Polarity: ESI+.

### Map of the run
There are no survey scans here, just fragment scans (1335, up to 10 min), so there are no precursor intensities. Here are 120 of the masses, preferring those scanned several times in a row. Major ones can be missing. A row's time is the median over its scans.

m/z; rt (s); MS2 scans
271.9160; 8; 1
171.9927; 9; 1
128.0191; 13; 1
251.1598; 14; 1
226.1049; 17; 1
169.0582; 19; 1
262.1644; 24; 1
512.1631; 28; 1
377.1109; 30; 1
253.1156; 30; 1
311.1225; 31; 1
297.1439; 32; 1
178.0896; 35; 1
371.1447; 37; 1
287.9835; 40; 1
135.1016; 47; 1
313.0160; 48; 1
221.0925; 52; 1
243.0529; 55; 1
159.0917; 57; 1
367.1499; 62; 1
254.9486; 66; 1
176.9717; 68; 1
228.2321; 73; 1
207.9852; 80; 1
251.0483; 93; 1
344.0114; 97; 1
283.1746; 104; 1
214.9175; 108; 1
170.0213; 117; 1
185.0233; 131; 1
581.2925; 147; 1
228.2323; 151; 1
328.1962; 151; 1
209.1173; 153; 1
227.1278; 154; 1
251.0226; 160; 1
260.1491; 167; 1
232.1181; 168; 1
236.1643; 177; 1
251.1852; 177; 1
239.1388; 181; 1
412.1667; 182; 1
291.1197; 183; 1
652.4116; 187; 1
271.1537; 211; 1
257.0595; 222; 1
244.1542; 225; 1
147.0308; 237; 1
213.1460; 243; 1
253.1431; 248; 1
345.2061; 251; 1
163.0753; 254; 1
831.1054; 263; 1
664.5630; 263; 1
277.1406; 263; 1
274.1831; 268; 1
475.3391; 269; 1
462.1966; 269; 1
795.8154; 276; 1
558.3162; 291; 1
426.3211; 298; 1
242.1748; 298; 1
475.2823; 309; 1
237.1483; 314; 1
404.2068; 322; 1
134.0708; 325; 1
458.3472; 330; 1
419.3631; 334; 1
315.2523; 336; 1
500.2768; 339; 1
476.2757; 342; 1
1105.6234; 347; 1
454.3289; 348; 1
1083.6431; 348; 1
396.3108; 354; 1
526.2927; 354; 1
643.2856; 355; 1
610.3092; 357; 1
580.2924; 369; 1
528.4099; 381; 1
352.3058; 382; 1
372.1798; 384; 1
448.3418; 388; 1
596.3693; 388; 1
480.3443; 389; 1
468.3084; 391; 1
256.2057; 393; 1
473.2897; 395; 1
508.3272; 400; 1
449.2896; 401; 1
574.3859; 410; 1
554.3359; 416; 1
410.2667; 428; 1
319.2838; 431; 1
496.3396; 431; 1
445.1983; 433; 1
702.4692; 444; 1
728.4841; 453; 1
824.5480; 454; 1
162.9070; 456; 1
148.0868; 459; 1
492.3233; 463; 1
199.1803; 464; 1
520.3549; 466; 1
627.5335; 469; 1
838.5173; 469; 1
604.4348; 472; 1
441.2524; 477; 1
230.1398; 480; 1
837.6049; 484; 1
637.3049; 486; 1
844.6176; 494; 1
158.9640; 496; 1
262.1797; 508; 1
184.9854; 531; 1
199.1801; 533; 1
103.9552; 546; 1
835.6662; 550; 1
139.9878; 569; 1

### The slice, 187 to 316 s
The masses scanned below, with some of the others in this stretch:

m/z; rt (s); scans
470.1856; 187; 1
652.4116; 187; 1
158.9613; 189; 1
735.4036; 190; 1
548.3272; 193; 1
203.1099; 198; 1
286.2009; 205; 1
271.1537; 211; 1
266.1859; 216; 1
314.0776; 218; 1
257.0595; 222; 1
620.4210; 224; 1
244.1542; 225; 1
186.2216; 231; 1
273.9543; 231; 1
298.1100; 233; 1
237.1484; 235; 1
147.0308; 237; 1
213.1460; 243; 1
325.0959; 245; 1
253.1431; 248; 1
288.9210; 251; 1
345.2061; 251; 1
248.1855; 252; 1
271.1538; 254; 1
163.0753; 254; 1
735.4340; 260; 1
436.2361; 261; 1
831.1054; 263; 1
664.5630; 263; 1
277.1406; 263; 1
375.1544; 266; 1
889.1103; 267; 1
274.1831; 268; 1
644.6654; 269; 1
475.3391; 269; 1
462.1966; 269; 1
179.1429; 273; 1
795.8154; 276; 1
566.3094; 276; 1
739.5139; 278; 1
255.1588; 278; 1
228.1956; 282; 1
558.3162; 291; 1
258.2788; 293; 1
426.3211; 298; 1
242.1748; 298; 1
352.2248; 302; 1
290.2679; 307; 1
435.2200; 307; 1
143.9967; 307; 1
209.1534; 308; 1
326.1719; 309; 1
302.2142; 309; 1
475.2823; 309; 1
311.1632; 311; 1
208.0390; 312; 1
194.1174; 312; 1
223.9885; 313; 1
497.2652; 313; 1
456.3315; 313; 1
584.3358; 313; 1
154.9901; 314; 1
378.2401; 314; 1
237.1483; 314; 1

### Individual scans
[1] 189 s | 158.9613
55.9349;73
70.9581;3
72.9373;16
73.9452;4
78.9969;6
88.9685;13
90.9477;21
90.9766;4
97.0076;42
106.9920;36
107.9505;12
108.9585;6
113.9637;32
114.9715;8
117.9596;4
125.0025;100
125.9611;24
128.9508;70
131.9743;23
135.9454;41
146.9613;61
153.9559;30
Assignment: Reads as salt cluster ion.

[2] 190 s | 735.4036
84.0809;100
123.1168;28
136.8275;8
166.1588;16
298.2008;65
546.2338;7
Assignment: Fragments with one fitting formula: 166.1588 C11H20N+, 123.1168 C9H15+, 84.0809 C5H10N+. Often a marker: 84.0809 (lysine or pipecolate immonium); isomers are possible.

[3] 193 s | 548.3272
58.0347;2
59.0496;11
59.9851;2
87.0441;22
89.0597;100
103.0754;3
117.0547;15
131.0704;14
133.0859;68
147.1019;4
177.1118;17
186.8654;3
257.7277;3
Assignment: Ion C23H50NO13+, likely [M+NH4]+ of C23H46O13; structure open. Class: Carboxylic acids and derivatives.
Structure candidates for C23H46O13 [M+NH4]+, most likely first: O=C(O)CCOCCOCCOCCOCCOCCOCCOCCOCCOCCOCCO (0.20); COC(=O)COCCOCCOCCOCCOCCOCCOCCOCCOCCOCCO (0.12); O=COCCOCCOCCOCCOCCOCCOCCOCCOCCOCCOCCO (in silico) (0.11); none of these (0.57)
Annotated peaks: 59.0496 = C3H7O+; 87.0441 = C4H7O2+; 89.0597 = C4H9O2+; 117.0547 = C5H9O3+; 131.0704 = C6H11O3+; 133.0859 = C6H13O3+; 147.1019 = C7H15O3+; 177.1118 = C8H17O4+

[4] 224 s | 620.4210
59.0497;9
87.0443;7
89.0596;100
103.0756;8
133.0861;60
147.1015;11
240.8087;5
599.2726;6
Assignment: Ion C28H62NO13+, likely [M+NH4]+ of C28H58O13; structure open. Class: Organooxygen compounds.
Structure candidates for C28H58O13 [M+NH4]+, most likely first: COCCOCCOCCOCCOCCOCCOCCOCCOCCOCCOCCOCCOC(C)C (0.10); none of these (0.90)
Annotated peaks: 59.0497 = C3H7O+; 87.0443 = C4H7O2+; 89.0596 = C4H9O2+; 103.0756 = C5H11O2+; 133.0861 = C6H13O3+; 147.1015 = C7H15O3+

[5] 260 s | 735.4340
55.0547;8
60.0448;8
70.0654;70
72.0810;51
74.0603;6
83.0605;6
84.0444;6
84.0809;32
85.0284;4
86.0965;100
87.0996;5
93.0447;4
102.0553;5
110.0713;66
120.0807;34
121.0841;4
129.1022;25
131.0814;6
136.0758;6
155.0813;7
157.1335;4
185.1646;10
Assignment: Fragments with one fitting formula: 155.0813 C7H11N2O2+, 136.0758 C8H10NO+, 131.0814 C5H11N2O2+, 129.1022 C6H13N2O+, 120.0807 C8H10N+, 110.0713 C5H8N3+, 86.0965 C5H12N+, 84.0809 C5H10N+, 84.0444 C4H6NO+, 83.0605 C4H7N2+, 74.0603 C3H8NO+, 72.0810 C4H10N+, 70.0654 C4H8N+, 60.0448 C2H6NO+, 55.0547 C4H7+. Often a marker: 120.0807 (phenylalanine immonium), 110.0713 (histidine immonium), 86.0965 (leucine or isoleucine immonium); isomers are possible.

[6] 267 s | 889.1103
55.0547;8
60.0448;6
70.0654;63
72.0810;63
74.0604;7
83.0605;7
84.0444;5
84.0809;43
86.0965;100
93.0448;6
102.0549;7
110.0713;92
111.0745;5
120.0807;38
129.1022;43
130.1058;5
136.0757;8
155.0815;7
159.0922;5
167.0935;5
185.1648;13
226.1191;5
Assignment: Fragments with one fitting formula: 155.0815 C7H11N2O2+, 136.0757 C8H10NO+, 129.1022 C6H13N2O+, 120.0807 C8H10N+, 110.0713 C5H8N3+, 102.0549 C4H8NO2+, 93.0448 C5H5N2+, 86.0965 C5H12N+, 84.0809 C5H10N+, 84.0444 C4H6NO+, 83.0605 C4H7N2+, 74.0604 C3H8NO+, 72.0810 C4H10N+, 70.0654 C4H8N+, 60.0448 C2H6NO+, 55.0547 C4H7+. Often a marker: 120.0807 (phenylalanine immonium), 110.0713 (histidine immonium), 86.0965 (leucine or isoleucine immonium); isomers are possible.

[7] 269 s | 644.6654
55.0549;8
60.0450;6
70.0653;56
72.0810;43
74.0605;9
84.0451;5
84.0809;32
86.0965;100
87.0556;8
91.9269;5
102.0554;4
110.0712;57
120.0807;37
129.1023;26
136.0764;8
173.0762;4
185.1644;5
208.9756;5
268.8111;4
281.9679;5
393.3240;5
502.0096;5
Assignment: Fragments with one fitting formula: 136.0764 C8H10NO+, 129.1023 C6H13N2O+, 120.0807 C8H10N+, 110.0712 C5H8N3+, 87.0556 C3H7N2O+, 86.0965 C5H12N+, 84.0809 C5H10N+, 74.0605 C3H8NO+, 72.0810 C4H10N+, 70.0653 C4H8N+, 60.0450 C2H6NO+, 55.0549 C4H7+. Often a marker: 120.0807 (phenylalanine immonium), 110.0712 (histidine immonium), 86.0965 (leucine or isoleucine immonium); isomers are possible.

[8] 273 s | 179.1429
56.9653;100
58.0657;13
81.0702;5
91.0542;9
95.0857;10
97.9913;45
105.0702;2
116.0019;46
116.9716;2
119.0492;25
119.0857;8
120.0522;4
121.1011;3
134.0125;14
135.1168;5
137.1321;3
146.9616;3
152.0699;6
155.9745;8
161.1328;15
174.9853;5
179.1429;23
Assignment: Tentative composition C12H19O+. Possibly formed in the source. Much of the strong signal is not assigned to this ion.

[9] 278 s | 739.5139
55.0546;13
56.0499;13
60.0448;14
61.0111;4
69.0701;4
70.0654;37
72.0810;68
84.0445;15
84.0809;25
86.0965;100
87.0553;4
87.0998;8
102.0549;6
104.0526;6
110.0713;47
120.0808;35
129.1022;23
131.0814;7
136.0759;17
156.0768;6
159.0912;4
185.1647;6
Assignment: Fragments with one fitting formula: 156.0768 C6H10N3O2+, 136.0759 C8H10NO+, 131.0814 C5H11N2O2+, 129.1022 C6H13N2O+, 120.0808 C8H10N+, 110.0713 C5H8N3+, 102.0549 C4H8NO2+, 86.0965 C5H12N+, 84.0809 C5H10N+, 84.0445 C4H6NO+, 72.0810 C4H10N+, 70.0654 C4H8N+, 60.0448 C2H6NO+, 56.0499 C3H6N+, 55.0546 C4H7+. Often a marker: 136.0759 (tyrosine immonium), 120.0808 (phenylalanine immonium), 110.0713 (histidine immonium); isomers are possible.

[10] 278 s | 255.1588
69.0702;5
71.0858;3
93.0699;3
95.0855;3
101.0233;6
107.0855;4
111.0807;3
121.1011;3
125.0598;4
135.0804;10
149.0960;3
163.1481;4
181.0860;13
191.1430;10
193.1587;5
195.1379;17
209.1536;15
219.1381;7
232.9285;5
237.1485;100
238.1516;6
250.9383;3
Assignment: Ion C14H23O4+, likely [M+H]+ of C14H22O4; structure open.
Annotated peaks: 69.0702 = C5H9+ loss of C9H14O4; 101.0233 = C4H5O3+ loss of C10H18O; 107.0855 = C8H11+ loss of C6H12O4; 135.0804 = C9H11O+ loss of C5H12O3; 181.0860 = C10H13O3+ loss of C4H10O; 191.1430 = C13H19O+ loss of CH2O2 + H2O; 193.1587 = C13H21O+ loss of CH2O3; 195.1379 = C12H19O2+ loss of C2H4O2; 209.1536 = C13H21O2+ loss of CH2O2; 219.1381 = C14H19O2+ loss of 2 H2O; 237.1485 = C14H21O3+ loss of H2O

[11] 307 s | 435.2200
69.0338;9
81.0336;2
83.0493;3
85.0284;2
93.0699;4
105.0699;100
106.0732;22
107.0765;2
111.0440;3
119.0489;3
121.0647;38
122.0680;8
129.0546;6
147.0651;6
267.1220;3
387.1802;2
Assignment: Fragments with one fitting formula: 129.0546 C6H9O3+, 121.0647 C8H9O+, 105.0699 C8H9+, 69.0338 C4H5O+.

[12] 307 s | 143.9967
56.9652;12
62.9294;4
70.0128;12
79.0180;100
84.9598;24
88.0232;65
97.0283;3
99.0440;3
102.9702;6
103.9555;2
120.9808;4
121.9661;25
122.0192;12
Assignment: Reads as inorganic or metal-containing ion. A better scan would help confirm this.

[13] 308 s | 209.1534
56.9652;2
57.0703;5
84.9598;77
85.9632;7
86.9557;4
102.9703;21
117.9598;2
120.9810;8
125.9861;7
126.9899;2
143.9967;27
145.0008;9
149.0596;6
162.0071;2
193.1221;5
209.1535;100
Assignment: Tentative composition C13H21O2+. The call may need more than this one scan. Much of the strong signal is not assigned to this ion.

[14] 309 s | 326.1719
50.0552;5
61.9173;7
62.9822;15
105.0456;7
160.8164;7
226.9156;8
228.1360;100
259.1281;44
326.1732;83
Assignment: Ion C18H25NNaO3+, likely [M+Na]+ of C18H25NO3; structure open. This ion alone may not settle the call.
Annotated peaks: 228.1360 = C13H19NNaO+ loss of C5H6O2; 326.1732 = C18H25NNaO3+ (precursor)

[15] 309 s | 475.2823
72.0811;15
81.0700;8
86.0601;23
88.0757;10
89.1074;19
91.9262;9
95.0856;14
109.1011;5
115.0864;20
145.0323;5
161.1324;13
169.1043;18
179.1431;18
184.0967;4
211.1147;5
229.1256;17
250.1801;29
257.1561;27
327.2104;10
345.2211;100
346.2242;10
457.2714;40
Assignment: Ion C23H43N2O6S+, likely [M+H]+ of C23H42N2O6S; structure open.
Annotated peaks: 72.0811 = C4H10N+; 81.0700 = C6H9+; 86.0601 = C4H8NO+; 88.0757 = C4H10NO+; 89.1074 = C4H13N2+; 95.0856 = C7H11+; 109.1011 = C8H13+; 115.0864 = C5H11N2O+; 145.0323 = C6H9O2S+; 161.1324 = C12H17+; 169.1043 = C10H17S+; 179.1431 = C12H19O+; 184.0967 = C9H14NO3+; 211.1147 = C12H19OS+; 229.1256 = C12H21O2S+; 250.1801 = C15H24NO2+; 257.1561 = C14H25O2S+; 327.2104 = C17H31N2O2S+ loss of C6H12O4; 345.2211 = C17H33N2O3S+ loss of C6H10O3; 457.2714 = C23H41N2O5S+ loss of H2O

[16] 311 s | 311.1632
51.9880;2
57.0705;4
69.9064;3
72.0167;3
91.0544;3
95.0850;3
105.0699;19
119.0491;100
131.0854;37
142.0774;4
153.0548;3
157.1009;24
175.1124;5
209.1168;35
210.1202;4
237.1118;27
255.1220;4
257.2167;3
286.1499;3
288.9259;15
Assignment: Tentative composition C20H23O3+.
Annotated peaks: 57.0705 = C4H9+; 105.0699 = C8H9+; 119.0491 = C8H7O+ loss of C12H16O2; 131.0854 = C10H11+ loss of C10H12O3; 157.1009 = C12H13+ loss of C8H10O3; 175.1124 = C12H15O+ loss of C8H8O2; 209.1168 = C12H17O3+ loss of C8H6

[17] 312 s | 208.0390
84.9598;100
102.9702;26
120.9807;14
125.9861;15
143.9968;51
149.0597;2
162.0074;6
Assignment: Reads as calcium adduct ion (CaC7H10N3O2+).

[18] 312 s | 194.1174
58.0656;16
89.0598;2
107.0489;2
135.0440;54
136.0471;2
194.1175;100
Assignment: Tentatively (4-carboxyphenyl)methyl-trimethylazanium, C[N+](C)(C)Cc1ccc(C(=O)O)cc1 (C11H16NO2, [M]+).
Structure candidates for C11H16NO2 [M]+, most likely first: (4-carboxyphenyl)methyl-trimethylazanium, C[N+](C)(C)Cc1ccc(C(=O)O)cc1 (0.58); (3-carboxyphenyl)methyl-trimethylazanium, C[N+](C)(C)Cc1cccc(C(=O)O)c1 (0.06); none of these (0.36)
Annotated peaks: 58.0656 = C3H8N+ loss of C8H8O2; 107.0489 = C7H7O+ loss of C4H9NO; 135.0440 = C8H7O2+ loss of C3H9N; 194.1175 = C11H16NO2+ (precursor)

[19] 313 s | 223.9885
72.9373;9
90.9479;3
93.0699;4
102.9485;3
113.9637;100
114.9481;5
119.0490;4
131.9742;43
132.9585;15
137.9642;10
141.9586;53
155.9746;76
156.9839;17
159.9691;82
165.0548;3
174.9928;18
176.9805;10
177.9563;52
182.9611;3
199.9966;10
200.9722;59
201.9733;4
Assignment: Reads as inorganic or metal-containing ion.

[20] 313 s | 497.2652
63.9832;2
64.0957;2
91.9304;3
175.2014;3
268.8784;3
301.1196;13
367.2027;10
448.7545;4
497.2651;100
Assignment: Elutes with scan 15, and together they fit one molecule, C23H42N2O6S, as [M+H]+ there and [M+Na]+ here. The ion is then C23H42N2NaO6S+.
Annotated peaks: 301.1196 = C11H22N2NaO4S+ loss of C12H20O2; 367.2027 = C17H32N2NaO3S+ loss of C6H10O3; 497.2651 = C23H42N2NaO6S+ (precursor)

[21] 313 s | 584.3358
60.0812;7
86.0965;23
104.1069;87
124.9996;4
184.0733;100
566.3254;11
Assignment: Tentatively the lipid LPC 22:6;O (C30H50NO8P, [M+H]+).
Annotated peaks: 60.0812 = C3H10N+; 86.0965 = C5H12N+; 104.1069 = C5H14NO+; 124.9996 = C2H6O4P+; 184.0733 = C5H15NO4P+; 566.3254 = C30H49NO7P+ loss of H2O

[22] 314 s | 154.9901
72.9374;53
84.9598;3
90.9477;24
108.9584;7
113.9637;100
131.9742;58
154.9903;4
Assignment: Reads as inorganic or metal-containing ion.

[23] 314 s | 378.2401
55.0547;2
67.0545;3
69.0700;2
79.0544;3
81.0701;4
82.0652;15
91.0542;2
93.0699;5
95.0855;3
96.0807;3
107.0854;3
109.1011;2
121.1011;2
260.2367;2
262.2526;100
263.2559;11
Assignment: The ion is C18H37NO5P+.

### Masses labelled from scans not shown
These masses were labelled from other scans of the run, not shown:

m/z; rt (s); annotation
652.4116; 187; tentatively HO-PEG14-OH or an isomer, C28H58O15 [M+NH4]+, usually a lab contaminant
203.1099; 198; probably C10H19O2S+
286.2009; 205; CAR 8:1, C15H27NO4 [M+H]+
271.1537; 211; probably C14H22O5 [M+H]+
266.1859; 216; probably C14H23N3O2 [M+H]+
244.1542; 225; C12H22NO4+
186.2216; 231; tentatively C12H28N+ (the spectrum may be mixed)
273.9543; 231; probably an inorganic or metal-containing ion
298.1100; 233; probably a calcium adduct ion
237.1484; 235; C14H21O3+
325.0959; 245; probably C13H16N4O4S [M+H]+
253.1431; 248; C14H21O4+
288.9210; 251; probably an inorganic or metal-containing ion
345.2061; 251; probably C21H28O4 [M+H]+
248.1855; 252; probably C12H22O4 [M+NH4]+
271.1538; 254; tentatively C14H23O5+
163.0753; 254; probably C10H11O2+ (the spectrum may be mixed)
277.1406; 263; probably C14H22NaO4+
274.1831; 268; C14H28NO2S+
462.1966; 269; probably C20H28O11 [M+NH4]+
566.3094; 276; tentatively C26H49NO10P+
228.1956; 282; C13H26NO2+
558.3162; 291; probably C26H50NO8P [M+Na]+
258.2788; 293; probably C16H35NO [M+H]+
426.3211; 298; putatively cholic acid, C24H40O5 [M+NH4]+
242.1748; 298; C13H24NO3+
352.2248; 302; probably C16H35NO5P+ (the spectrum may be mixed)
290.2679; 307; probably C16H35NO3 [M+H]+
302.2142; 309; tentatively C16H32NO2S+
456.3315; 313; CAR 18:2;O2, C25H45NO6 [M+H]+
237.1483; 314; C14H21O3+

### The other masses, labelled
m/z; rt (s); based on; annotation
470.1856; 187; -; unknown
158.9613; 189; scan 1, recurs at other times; probably a salt cluster ion (perhaps background, or a peak's tail)
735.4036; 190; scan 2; unknown
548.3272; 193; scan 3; probably C23H46O13 [M+NH4]+
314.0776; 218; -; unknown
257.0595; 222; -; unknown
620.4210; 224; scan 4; probably C28H58O13 [M+NH4]+
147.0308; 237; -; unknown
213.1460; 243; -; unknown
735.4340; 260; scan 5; unknown
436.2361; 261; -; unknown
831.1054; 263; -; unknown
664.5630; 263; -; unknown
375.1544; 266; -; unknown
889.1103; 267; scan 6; unknown
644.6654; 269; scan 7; unknown
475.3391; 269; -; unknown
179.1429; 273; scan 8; tentatively C12H19O+ (the spectrum may be mixed)
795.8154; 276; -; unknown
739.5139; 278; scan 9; unknown
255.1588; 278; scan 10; probably C14H22O4 [M+H]+
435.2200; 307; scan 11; unknown
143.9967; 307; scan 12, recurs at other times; probably an inorganic or metal-containing ion (perhaps background, or a peak's tail)
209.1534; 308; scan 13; tentatively C13H21O2+ (the spectrum may be mixed)
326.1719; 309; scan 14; probably C18H25NO3 [M+Na]+
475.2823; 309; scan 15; probably C23H42N2O6S [M+H]+
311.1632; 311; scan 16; tentatively C20H23O3+
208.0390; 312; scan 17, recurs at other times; probably a calcium adduct ion (perhaps background, or a peak's tail)
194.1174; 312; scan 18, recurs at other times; tentatively (4-carboxyphenyl)methyl-trimethylazanium, C11H16NO2 [M]+, usually a lab contaminant (perhaps background, or a peak's tail)
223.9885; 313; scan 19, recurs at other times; probably an inorganic or metal-containing ion (perhaps background, or a peak's tail)
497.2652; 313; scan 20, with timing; probably [M+Na]+ of the molecule that gives 475.2823 (C23H42N2O6S)
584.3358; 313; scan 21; tentatively LPC 22:6;O, C30H50NO8P [M+H]+
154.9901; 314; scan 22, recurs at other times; probably an inorganic or metal-containing ion (perhaps background, or a peak's tail)
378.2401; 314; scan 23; probably C18H37NO5P+

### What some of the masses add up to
- At 309 s, 2 masses probably come from one molecule, C23H42N2O6S: 475.2823 [M+H]+ and 497.2652 [M+Na]+.